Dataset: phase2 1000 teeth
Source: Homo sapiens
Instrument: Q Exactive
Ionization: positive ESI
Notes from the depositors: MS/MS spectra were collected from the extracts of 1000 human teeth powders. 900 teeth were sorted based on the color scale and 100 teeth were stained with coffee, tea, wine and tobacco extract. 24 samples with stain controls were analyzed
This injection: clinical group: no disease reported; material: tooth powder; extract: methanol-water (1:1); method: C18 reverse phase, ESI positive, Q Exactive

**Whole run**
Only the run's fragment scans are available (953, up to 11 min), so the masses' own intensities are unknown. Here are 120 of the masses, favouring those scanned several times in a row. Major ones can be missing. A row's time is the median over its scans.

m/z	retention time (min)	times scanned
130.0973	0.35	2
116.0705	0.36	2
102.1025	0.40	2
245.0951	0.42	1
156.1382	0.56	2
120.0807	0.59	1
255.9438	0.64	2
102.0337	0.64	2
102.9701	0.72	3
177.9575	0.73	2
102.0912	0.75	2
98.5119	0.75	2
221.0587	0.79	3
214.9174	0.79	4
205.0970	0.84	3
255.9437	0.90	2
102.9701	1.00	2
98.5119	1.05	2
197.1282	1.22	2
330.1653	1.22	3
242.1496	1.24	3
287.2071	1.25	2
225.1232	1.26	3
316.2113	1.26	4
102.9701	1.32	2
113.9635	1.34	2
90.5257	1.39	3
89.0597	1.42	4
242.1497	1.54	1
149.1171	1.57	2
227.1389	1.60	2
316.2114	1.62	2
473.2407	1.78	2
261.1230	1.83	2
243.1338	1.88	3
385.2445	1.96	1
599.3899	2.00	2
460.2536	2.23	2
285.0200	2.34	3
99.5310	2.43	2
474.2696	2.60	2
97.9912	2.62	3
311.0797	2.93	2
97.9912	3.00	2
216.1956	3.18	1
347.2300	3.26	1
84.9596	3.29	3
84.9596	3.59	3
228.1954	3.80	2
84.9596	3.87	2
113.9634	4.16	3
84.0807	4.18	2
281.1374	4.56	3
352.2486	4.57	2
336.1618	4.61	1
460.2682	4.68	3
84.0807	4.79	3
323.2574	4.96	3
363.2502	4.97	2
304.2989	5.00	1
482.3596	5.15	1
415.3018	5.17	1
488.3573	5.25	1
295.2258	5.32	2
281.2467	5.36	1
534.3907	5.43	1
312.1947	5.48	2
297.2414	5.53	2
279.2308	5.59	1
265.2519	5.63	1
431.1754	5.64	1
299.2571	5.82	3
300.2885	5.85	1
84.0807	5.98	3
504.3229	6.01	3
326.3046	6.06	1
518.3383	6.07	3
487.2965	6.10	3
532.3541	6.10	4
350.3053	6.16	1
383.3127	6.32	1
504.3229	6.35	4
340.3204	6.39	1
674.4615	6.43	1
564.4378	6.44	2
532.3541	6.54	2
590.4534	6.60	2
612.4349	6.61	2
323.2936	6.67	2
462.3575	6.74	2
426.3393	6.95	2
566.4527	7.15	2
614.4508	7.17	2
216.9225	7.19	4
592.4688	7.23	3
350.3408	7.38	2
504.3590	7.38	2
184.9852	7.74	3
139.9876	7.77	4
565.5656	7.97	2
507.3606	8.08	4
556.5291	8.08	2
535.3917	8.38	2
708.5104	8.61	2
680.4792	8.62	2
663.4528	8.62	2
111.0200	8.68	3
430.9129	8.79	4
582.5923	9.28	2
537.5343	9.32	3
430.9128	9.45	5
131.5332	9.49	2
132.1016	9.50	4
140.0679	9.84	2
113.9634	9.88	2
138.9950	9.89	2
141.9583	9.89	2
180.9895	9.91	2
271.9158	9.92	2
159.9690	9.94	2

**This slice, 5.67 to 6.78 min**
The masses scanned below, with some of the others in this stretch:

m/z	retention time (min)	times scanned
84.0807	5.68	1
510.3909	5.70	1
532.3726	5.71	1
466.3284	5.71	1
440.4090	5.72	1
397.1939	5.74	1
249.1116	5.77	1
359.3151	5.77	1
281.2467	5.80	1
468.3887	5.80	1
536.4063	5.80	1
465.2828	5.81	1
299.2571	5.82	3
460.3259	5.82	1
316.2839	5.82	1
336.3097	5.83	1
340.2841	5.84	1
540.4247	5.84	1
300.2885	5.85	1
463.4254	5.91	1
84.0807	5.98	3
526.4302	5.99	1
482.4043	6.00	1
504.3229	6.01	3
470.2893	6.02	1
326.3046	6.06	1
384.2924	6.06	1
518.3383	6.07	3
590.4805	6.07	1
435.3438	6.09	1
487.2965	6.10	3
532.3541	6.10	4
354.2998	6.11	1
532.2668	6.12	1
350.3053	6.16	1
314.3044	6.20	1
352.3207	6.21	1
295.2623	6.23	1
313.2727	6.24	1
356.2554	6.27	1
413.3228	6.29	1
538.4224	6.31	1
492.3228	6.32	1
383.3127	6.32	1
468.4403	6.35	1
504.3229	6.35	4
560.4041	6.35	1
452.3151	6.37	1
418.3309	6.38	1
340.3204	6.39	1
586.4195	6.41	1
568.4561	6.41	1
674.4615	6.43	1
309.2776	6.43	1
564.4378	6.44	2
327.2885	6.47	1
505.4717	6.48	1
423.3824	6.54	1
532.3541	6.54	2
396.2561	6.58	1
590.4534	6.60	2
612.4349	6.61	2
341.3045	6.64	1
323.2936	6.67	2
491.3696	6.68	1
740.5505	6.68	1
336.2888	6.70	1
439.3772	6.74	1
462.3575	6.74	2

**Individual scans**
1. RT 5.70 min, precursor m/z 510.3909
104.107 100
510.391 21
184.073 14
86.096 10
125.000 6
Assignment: Probably LPC O-18:0, C26H56NO6P, as [M+H]+.
Annotated peaks:
  510.391: C26H57NO6P+ precursor
  184.073: C5H15NO4P+
  125.000: C2H6O4P+
  104.107: C5H14NO+
  86.096: C5H12N+

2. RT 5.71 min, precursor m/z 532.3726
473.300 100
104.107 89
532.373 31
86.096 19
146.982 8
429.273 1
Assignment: Appears at about the same time as scan 1, and the two masses fit one molecule, C26H56NO6P, as [M+H]+ there and [M+Na]+ here. Probably LPC O-18:0, C26H56NO6P, as [M+Na]+.
Annotated peaks:
  532.373: C26H56NNaO6P+ precursor
  473.300: C23H47NaO6P+ (loss of C3H9N)
  146.982: C2H5NaO4P+
  104.107: C5H14NO+
  86.096: C5H12N+

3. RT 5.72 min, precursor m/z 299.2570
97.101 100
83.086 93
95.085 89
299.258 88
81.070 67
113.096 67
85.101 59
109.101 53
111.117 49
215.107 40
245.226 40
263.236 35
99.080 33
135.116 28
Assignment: Composition C18H35O3+; not identified further.
Annotated peaks:
  299.258: C18H35O3+ precursor
  263.236: C18H31O+ (loss of 2 H2O)
  245.226: C18H29+ (loss of 3 H2O)
  135.116: C10H15+
  113.096: C7H13O+ (loss of C11H22O2)
  111.117: C8H15+ (loss of C10H20O3)
  109.101: C8H13+ (loss of C10H22O3)
  99.080: C6H11O+
  97.101: C7H13+
  95.085: C7H11+
  85.101: C6H13+
  83.086: C6H11+
  81.070: C6H9+

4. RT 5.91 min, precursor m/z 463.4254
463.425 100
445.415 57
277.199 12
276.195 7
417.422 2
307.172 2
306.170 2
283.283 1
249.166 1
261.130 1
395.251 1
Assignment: Ion formula probably C29H55N2O2+.
Annotated peaks:
  463.425: C29H55N2O2+ precursor
  445.415: C29H53N2O+ (loss of H2O)
Ranked candidates for C29H54N2O2 [M+H]+:
  CCCCCC(C)C1CCC2C3CC(NCCCN)C4(O)CC(O)CCC4(C)C3CCC12C 13%
  other 87%

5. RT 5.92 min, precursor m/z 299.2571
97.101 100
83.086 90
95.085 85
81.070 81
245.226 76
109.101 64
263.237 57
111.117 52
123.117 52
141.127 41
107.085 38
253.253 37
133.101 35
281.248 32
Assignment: Composition C18H35O3+; not identified further.
Annotated peaks:
  281.248: C18H33O2+ (loss of H2O)
  263.237: C18H31O+ (loss of 2 H2O)
  253.253: C17H33O+ (loss of CH2O2)
  245.226: C18H29+ (loss of 3 H2O)
  141.127: C9H17O+ (loss of C9H18O2)
  133.101: C10H13+
  123.117: C9H15+ (loss of C9H20O3)
  111.117: C8H15+ (loss of C10H20O3)
  109.101: C8H13+ (loss of C10H22O3)
  107.085: C8H11+
  97.101: C7H13+
  95.085: C7H11+
  83.086: C6H11+
  81.070: C6H9+

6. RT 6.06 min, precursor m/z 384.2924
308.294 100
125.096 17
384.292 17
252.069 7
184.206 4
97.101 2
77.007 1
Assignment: Candidate ion formulas, none certain: C22H42NO2S+, score 0.81. The first would be C22H41NO2S as [M+H]+. Assuming C22H42NO2S+: fragments: 308.294 C20H38NO+, 125.096 C8H13O+. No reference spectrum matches.

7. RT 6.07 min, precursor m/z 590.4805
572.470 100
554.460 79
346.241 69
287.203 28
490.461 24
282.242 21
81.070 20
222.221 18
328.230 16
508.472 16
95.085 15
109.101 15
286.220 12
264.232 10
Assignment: Ion formula probably C33H68NO5S+.
Annotated peaks:
  572.470: C33H66NO4S+ (loss of H2O)
  554.460: C33H64NO3S+ (loss of 2 H2O)
  508.472: C32H62NO3+
  490.461: C32H60NO2+
  346.241: C18H36NO3S+
  287.203: C16H31O2S+
  286.220: C16H32NOS+
  282.242: C17H32NO2+
  264.232: C17H30NO+
  222.221: C15H28N+
  109.101: C8H13+
  95.085: C7H11+
  81.070: C6H9+

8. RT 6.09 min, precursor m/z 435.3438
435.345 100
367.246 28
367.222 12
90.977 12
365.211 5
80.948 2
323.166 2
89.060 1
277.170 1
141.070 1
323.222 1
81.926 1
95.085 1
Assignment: Ion formula probably C25H48NaO4+. This ion alone may not settle the call.

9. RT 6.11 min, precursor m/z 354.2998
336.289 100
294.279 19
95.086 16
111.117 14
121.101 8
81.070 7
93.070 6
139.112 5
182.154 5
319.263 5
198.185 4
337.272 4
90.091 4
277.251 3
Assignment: Ion C21H40NO3+, likely [M+H]+ of C21H39NO3; structure open.
Annotated peaks:
  336.289: C21H38NO2+ (loss of H2O)
  319.263: C21H35O2+ (loss of H2O + NH3)
  294.279: C19H36NO+ (loss of C2H4O2)
  182.154: C11H20NO+ (loss of C10H20O2)
  139.112: C9H15O+
  121.101: C9H13+
  111.117: C8H15+
  95.086: C7H11+
  93.070: C7H9+
  81.070: C6H9+

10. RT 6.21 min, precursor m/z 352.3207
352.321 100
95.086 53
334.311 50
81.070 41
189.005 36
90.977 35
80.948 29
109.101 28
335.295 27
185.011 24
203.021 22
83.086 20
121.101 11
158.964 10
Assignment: Ion C22H42NO2+, likely [M+H]+ of C22H41NO2; structure open.
Annotated peaks:
  352.321: C22H42NO2+ precursor
  335.295: C22H39O2+ (loss of NH3)
  334.311: C22H40NO+ (loss of H2O)
  121.101: C9H13+
  109.101: C8H13+
  95.086: C7H11+
  83.086: C6H11+
  81.070: C6H9+

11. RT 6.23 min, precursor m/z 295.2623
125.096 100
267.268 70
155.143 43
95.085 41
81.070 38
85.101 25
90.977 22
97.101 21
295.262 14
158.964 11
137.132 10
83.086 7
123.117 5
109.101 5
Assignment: Composition C19H35O2+; not identified further.
Annotated peaks:
  295.262: C19H35O2+ precursor
  267.268: C18H35O+ (loss of CO)
  155.143: C10H19O+ (loss of C9H16O)
  137.132: C10H17+ (loss of C9H18O2)
  125.096: C8H13O+ (loss of C11H22O)
  123.117: C9H15+ (loss of C10H20O2)
  109.101: C8H13+ (loss of C11H22O2)
  97.101: C7H13+ (loss of C12H22O2)
  95.085: C7H11+
  85.101: C6H13+
  83.086: C6H11+
  81.070: C6H9+
Ranked candidates for C19H36O3 [M+H-H2O]+:
  5-oxononadecanoic acid, CCCCCCCCCCCCCCC(=O)CCCC(=O)O 7%
  10-oxo-nonadecanoic acid, CCCCCCCCCC(=O)CCCCCCCCC(=O)O 5%
  other 88%

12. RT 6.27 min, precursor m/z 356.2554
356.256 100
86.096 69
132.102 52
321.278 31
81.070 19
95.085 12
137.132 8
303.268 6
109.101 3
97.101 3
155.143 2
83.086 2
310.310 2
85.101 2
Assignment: Ion formula probably C18H34N3O4+. This scan alone may not settle the call.
Annotated peaks:
  356.256: C18H34N3O4+ precursor
  137.132: C10H17+
  132.102: C6H14NO2+
  109.101: C8H13+
  97.101: C7H13+
  95.085: C7H11+
  86.096: C5H12N+
  81.070: C6H9+

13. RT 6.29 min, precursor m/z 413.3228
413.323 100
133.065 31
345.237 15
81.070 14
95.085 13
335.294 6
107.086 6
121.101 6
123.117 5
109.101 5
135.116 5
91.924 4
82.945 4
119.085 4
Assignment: Ion formula probably C22H46NaO5+. This ion alone may not settle the call.
Annotated peaks:
  413.323: C22H46NaO5+ precursor
  335.294: C22H39O2+
  135.116: C10H15+
  123.117: C9H15+
  121.101: C9H13+
  119.085: C9H11+
  109.101: C8H13+
  107.086: C8H11+
  95.085: C7H11+
  81.070: C6H9+

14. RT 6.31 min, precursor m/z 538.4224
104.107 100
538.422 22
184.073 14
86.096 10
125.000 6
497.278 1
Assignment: Ion C28H61NO6P+, likely [M+H]+ of C28H60NO6P; structure open. Likely class: Glycerophospholipids.
Annotated peaks:
  538.422: C28H61NO6P+ precursor
  184.073: C5H15NO4P+
  125.000: C2H6O4P+
  104.107: C5H14NO+
  86.096: C5H12N+

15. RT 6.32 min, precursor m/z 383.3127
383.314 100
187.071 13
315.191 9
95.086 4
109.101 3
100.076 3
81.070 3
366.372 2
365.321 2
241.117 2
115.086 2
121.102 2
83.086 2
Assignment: Fragments with one fitting formula: 121.102 C9H13+, 115.086 C5H11N2O+, 109.101 C8H13+, 100.076 C5H10NO+, 95.086 C7H11+, 83.086 C6H11+, 81.070 C6H9+. No confident formula. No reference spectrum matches.

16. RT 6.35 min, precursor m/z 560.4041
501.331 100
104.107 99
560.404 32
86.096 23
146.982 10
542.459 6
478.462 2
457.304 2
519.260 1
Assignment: Appears at about the same time as scan 14, and together they fit one molecule, C28H60NO6P, as [M+H]+ there and [M+Na]+ here. Probably LPC O-20:0, C28H60NO6P, as [M+Na]+.
Annotated peaks:
  560.404: C28H60NNaO6P+ precursor
  501.331: C25H51NaO6P+ (loss of C3H9N)
  146.982: C2H5NaO4P+
  104.107: C5H14NO+
  86.096: C5H12N+

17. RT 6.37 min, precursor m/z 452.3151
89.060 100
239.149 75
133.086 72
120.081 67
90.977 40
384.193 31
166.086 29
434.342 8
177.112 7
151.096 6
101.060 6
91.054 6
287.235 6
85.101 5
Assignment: A weak lead: FA 20:4 amide of phenylalanine, C29H41NO3, [M+H]+.
Annotated peaks:
  166.086: C9H12NO2+
  120.081: C8H10N+
  101.060: C5H9O2+
  91.054: C7H7+
  85.101: C6H13+

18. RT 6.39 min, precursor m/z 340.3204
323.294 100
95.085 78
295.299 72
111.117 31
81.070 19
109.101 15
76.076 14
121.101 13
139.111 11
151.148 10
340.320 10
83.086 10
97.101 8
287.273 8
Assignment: Ion C21H42NO2+, likely [M+H]+ of C21H41NO2; structure open.
Annotated peaks:
  340.320: C21H42NO2+ precursor
  323.294: C21H39O2+ (loss of NH3)
  295.299: C20H39O+ (loss of CH3NO)
  287.273: C21H35+ (loss of 2 H2O + NH3)
  151.148: C11H19+ (loss of C10H23NO2)
  139.111: C9H15O+
  121.101: C9H13+
  111.117: C8H15+
  109.101: C8H13+
  97.101: C7H13+
  95.085: C7H11+
  83.086: C6H11+
  81.070: C6H9+
  76.076: C3H10NO+

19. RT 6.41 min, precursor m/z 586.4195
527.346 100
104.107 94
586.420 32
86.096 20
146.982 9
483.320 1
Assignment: Probably LPC O-22:1, C30H62NO6P, as [M+Na]+.
Annotated peaks:
  586.420: C30H62NNaO6P+ precursor
  527.346: C27H53NaO6P+ (loss of C3H9N)
  146.982: C2H5NaO4P+
  104.107: C5H14NO+
  86.096: C5H12N+

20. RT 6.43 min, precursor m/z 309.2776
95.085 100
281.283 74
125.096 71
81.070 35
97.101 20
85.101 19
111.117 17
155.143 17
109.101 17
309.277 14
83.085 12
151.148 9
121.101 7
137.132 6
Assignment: Composition C20H37O2+; not identified further.
Annotated peaks:
  309.277: C20H37O2+ precursor
  281.283: C19H37O+ (loss of CO)
  155.143: C10H19O+ (loss of C10H18O)
  151.148: C11H19+ (loss of C9H18O2)
  137.132: C10H17+ (loss of C10H20O2)
  125.096: C8H13O+ (loss of C12H24O)
  121.101: C9H13+ (loss of C11H24O2)
  111.117: C8H15+ (loss of C12H22O2)
  109.101: C8H13+
  97.101: C7H13+
  95.085: C7H11+
  85.101: C6H13+
  83.085: C6H11+
  81.070: C6H9+

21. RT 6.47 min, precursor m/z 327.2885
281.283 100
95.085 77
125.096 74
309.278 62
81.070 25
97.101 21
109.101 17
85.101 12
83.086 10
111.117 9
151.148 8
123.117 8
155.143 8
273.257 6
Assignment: Composition C20H39O3+; not identified further.
Annotated peaks:
  309.278: C20H37O2+ (loss of H2O)
  281.283: C19H37O+ (loss of CH2O2)
  273.257: C20H33+ (loss of 3 H2O)
  155.143: C10H19O+ (loss of C10H20O2)
  151.148: C11H19+ (loss of C9H20O3)
  125.096: C8H13O+
  123.117: C9H15+
  111.117: C8H15+
  109.101: C8H13+
  97.101: C7H13+
  95.085: C7H11+
  85.101: C6H13+
  83.086: C6H11+
  81.070: C6H9+

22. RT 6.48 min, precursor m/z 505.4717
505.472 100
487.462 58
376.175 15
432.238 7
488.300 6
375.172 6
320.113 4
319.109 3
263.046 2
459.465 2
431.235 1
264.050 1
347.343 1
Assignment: Ion formula probably C32H61N2O2+.
Annotated peaks:
  505.472: C32H61N2O2+ precursor
  487.462: C32H59N2O+ (loss of H2O)

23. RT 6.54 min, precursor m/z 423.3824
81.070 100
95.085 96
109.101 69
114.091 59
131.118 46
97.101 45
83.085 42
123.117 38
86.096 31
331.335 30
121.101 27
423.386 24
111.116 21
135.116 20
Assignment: Fragments with one fitting formula: 135.116 C10H15+, 131.118 C6H15N2O+, 123.117 C9H15+, 121.101 C9H13+, 111.116 C8H15+, 109.101 C8H13+, 97.101 C7H13+, 95.085 C7H11+, 86.096 C5H12N+, 83.085 C6H11+, 81.070 C6H9+. Commonly read as 86.096 (leucine or isoleucine immonium), though other structures fit. No confident formula. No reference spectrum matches.

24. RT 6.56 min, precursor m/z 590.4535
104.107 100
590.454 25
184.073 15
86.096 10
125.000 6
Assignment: A weak lead: LPC O-24:2, C32H64NO6P, [M+H]+.
Annotated peaks:
  590.454: C32H65NO6P+ precursor
  184.073: C5H15NO4P+
  125.000: C2H6O4P+
  104.107: C5H14NO+
  86.096: C5H12N+

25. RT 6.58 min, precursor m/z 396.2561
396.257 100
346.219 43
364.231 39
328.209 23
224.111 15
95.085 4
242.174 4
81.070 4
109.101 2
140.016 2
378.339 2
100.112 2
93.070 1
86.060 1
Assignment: Ion C22H38NO3S+, likely [M+H]+ of C22H37NO3S; structure open.
Annotated peaks:
  396.257: C22H38NO3S+ precursor
  364.231: C21H34NO2S+ (loss of CH4O)
  346.219: C21H32NOS+
  328.209: C21H30NS+
  242.174: C13H24NO3+ (loss of C9H14S)
  224.111: C12H18NOS+ (loss of C10H20O2)
  109.101: C8H13+
  95.085: C7H11+
  81.070: C6H9+

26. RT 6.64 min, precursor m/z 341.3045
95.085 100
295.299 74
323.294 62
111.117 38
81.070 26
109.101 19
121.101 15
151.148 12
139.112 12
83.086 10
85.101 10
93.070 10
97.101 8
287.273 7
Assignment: Composition C21H41O3+; not identified further.
Annotated peaks:
  323.294: C21H39O2+ (loss of H2O)
  295.299: C20H39O+ (loss of CH2O2)
  287.273: C21H35+ (loss of 3 H2O)
  151.148: C11H19+ (loss of C10H22O3)
  139.112: C9H15O+
  121.101: C9H13+
  111.117: C8H15+
  109.101: C8H13+
  97.101: C7H13+
  95.085: C7H11+
  93.070: C7H9+
  85.101: C6H13+
  83.086: C6H11+
  81.070: C6H9+

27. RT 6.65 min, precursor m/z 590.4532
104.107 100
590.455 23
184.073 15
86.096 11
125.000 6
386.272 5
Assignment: Composition C32H65NO6P+; not identified further.
Annotated peaks:
  590.455: C32H65NO6P+ precursor
  184.073: C5H15NO4P+
  125.000: C2H6O4P+
  104.107: C5H14NO+
  86.096: C5H12N+

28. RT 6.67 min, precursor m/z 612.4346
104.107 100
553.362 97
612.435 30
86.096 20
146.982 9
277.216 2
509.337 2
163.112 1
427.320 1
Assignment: Appears at about the same time as scan 24, and together they fit one molecule, C32H64NO6P, as [M+H]+ there and [M+Na]+ here. That would make the ion C32H64NNaO6P+.
Annotated peaks:
  612.435: C32H64NNaO6P+ precursor
  553.362: C29H55NaO6P+ (loss of C3H9N)
  146.982: C2H5NaO4P+
  104.107: C5H14NO+
  86.096: C5H12N+

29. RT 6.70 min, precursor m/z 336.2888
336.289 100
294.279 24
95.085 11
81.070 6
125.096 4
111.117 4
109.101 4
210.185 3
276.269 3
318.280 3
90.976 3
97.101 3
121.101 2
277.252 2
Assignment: Ion C21H38NO2+, likely [M+H]+ of C21H37NO2; structure open.
Annotated peaks:
  336.289: C21H38NO2+ precursor
  318.280: C21H36NO+ (loss of H2O)
  294.279: C19H36NO+ (loss of C2H2O)
  277.252: C19H33O+ (loss of C2H5NO)
  276.269: C19H34N+ (loss of C2H4O2)
  210.185: C13H24NO+ (loss of C8H14O)
  125.096: C8H13O+
  121.101: C9H13+
  111.117: C8H15+
  109.101: C8H13+
  97.101: C7H13+
  95.085: C7H11+
  81.070: C6H9+
Ranked candidates for C21H37NO2 [M+H]+:
  CC(=O)NCCCCCCCCCCCCCC1=CCCCC1=O (in silico) 10%
  other 90%

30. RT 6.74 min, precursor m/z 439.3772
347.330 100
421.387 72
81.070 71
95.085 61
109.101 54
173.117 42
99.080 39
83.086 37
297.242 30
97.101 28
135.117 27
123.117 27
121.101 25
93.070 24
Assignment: Probably MG 24:2, C27H50O4, as [M+H]+.
Annotated peaks:
  347.330: C24H43O+ (loss of C3H8O3)
  297.242: C18H33O3+ (loss of C9H18O)
  173.117: C9H17O3+
  135.117: C10H15+
  123.117: C9H15+
  121.101: C9H13+
  109.101: C8H13+
  99.080: C6H11O+
  97.101: C7H13+
  95.085: C7H11+
  93.070: C7H9+
  83.086: C6H11+
  81.070: C6H9+

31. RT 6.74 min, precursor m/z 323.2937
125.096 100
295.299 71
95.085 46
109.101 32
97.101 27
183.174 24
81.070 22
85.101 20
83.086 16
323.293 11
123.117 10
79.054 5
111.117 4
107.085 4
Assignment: Composition C21H39O2+; not identified further.
Annotated peaks:
  323.293: C21H39O2+ precursor
  295.299: C20H39O+ (loss of CO)
  183.174: C12H23O+ (loss of C9H16O)
  125.096: C8H13O+ (loss of C13H26O)
  123.117: C9H15+
  111.117: C8H15+
  109.101: C8H13+
  97.101: C7H13+
  95.085: C7H11+
  85.101: C6H13+
  83.086: C6H11+
  81.070: C6H9+
  79.054: C6H7+

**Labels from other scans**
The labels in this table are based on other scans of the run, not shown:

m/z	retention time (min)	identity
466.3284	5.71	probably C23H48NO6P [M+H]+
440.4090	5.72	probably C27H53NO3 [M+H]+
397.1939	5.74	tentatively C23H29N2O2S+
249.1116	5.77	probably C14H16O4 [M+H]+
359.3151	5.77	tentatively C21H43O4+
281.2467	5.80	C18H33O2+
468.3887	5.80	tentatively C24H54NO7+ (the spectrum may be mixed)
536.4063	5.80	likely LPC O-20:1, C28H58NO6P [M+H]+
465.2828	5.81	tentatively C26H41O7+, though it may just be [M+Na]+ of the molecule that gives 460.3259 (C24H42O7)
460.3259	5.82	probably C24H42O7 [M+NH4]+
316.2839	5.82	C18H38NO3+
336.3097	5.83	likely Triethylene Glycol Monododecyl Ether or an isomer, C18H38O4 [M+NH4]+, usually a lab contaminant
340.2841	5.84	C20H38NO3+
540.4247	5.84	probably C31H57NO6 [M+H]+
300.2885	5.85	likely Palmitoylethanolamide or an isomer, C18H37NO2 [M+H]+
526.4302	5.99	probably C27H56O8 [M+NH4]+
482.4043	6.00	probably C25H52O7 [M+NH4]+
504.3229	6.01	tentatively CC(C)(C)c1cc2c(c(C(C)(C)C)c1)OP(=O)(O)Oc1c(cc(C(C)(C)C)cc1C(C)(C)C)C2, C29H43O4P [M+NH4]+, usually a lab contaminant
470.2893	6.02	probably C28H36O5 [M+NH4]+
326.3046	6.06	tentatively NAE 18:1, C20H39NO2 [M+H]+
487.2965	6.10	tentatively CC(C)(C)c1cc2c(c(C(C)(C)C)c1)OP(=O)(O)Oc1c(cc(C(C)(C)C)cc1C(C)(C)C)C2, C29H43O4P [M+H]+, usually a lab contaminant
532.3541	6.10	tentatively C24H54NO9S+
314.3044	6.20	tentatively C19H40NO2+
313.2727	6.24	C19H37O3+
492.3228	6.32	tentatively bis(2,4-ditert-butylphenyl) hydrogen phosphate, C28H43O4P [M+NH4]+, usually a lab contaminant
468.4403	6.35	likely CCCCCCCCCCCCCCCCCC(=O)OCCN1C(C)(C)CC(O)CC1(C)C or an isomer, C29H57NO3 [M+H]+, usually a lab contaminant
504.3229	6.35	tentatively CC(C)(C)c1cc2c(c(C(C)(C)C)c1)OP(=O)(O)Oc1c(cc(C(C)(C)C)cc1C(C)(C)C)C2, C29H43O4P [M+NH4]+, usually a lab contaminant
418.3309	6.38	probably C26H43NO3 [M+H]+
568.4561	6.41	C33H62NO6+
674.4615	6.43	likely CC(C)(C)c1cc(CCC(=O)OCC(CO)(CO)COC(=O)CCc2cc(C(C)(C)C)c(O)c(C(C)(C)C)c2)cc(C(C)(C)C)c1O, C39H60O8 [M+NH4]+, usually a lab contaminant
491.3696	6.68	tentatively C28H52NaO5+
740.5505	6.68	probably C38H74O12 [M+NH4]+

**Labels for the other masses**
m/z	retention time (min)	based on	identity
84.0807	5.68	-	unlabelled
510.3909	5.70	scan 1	likely LPC O-18:0, C26H56NO6P [M+H]+
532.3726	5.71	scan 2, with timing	probably [M+Na]+ of the molecule that gives 510.3909 (likely LPC O-18:0)
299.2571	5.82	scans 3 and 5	C18H35O3+
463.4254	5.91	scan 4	tentatively C29H55N2O2+
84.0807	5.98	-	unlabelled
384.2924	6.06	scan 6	unlabelled
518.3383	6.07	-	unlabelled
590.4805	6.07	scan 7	tentatively C33H68NO5S+
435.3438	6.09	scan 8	tentatively C25H48NaO4+
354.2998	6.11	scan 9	probably C21H39NO3 [M+H]+
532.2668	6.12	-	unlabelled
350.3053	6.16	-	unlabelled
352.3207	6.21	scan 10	probably C22H41NO2 [M+H]+
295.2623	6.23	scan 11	C19H35O2+
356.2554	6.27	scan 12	tentatively C18H34N3O4+
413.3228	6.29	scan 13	tentatively C22H46NaO5+
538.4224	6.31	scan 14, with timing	probably [M+H]+ of the molecule that gives 560.4041 (likely LPC O-20:0)
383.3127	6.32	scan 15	unlabelled
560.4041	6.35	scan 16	likely LPC O-20:0, C28H60NO6P [M+Na]+
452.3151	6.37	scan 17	tentatively FA 20:4 amide of phenylalanine, C29H41NO3 [M+H]+
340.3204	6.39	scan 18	probably C21H41NO2 [M+H]+
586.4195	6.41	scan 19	likely LPC O-22:1, C30H62NO6P [M+Na]+
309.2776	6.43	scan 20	C20H37O2+
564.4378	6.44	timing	probably [M+H]+ of the molecule that gives 586.4195 (likely LPC O-22:1)
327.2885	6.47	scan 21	C20H39O3+
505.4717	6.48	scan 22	tentatively C32H61N2O2+
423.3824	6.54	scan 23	unlabelled
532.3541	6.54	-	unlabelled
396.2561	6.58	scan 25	probably C22H37NO3S [M+H]+
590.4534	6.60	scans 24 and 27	tentatively LPC O-24:2, C32H64NO6P [M+H]+
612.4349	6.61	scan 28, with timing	probably [M+Na]+ of the molecule that gives 590.4534 (tentatively LPC O-24:2)
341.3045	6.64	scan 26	C21H41O3+
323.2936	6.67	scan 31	C21H39O2+
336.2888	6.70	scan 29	probably C21H37NO2 [M+H]+
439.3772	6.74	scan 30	likely MG 24:2, C27H50O4 [M+H]+
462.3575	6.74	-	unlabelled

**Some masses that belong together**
- At 5.70 min, 2 masses probably come from one molecule, likely LPC O-18:0 (C26H56NO6P): 510.3909 [M+H]+ and 532.3726 [M+Na]+.
- At 6.35 min, 2 masses probably come from one molecule, likely LPC O-20:0 (C28H60NO6P): 560.4041 [M+Na]+ and 538.4224 [M+H]+.
- At 6.41 min, 2 masses probably come from one molecule, likely LPC O-22:1 (C30H62NO6P): 586.4195 [M+Na]+ and 564.4378 [M+H]+.
- At 6.60 min, 2 masses probably come from one molecule, tentatively LPC O-24:2 (C32H64NO6P): 590.4534 [M+H]+ and 612.4349 [M+Na]+.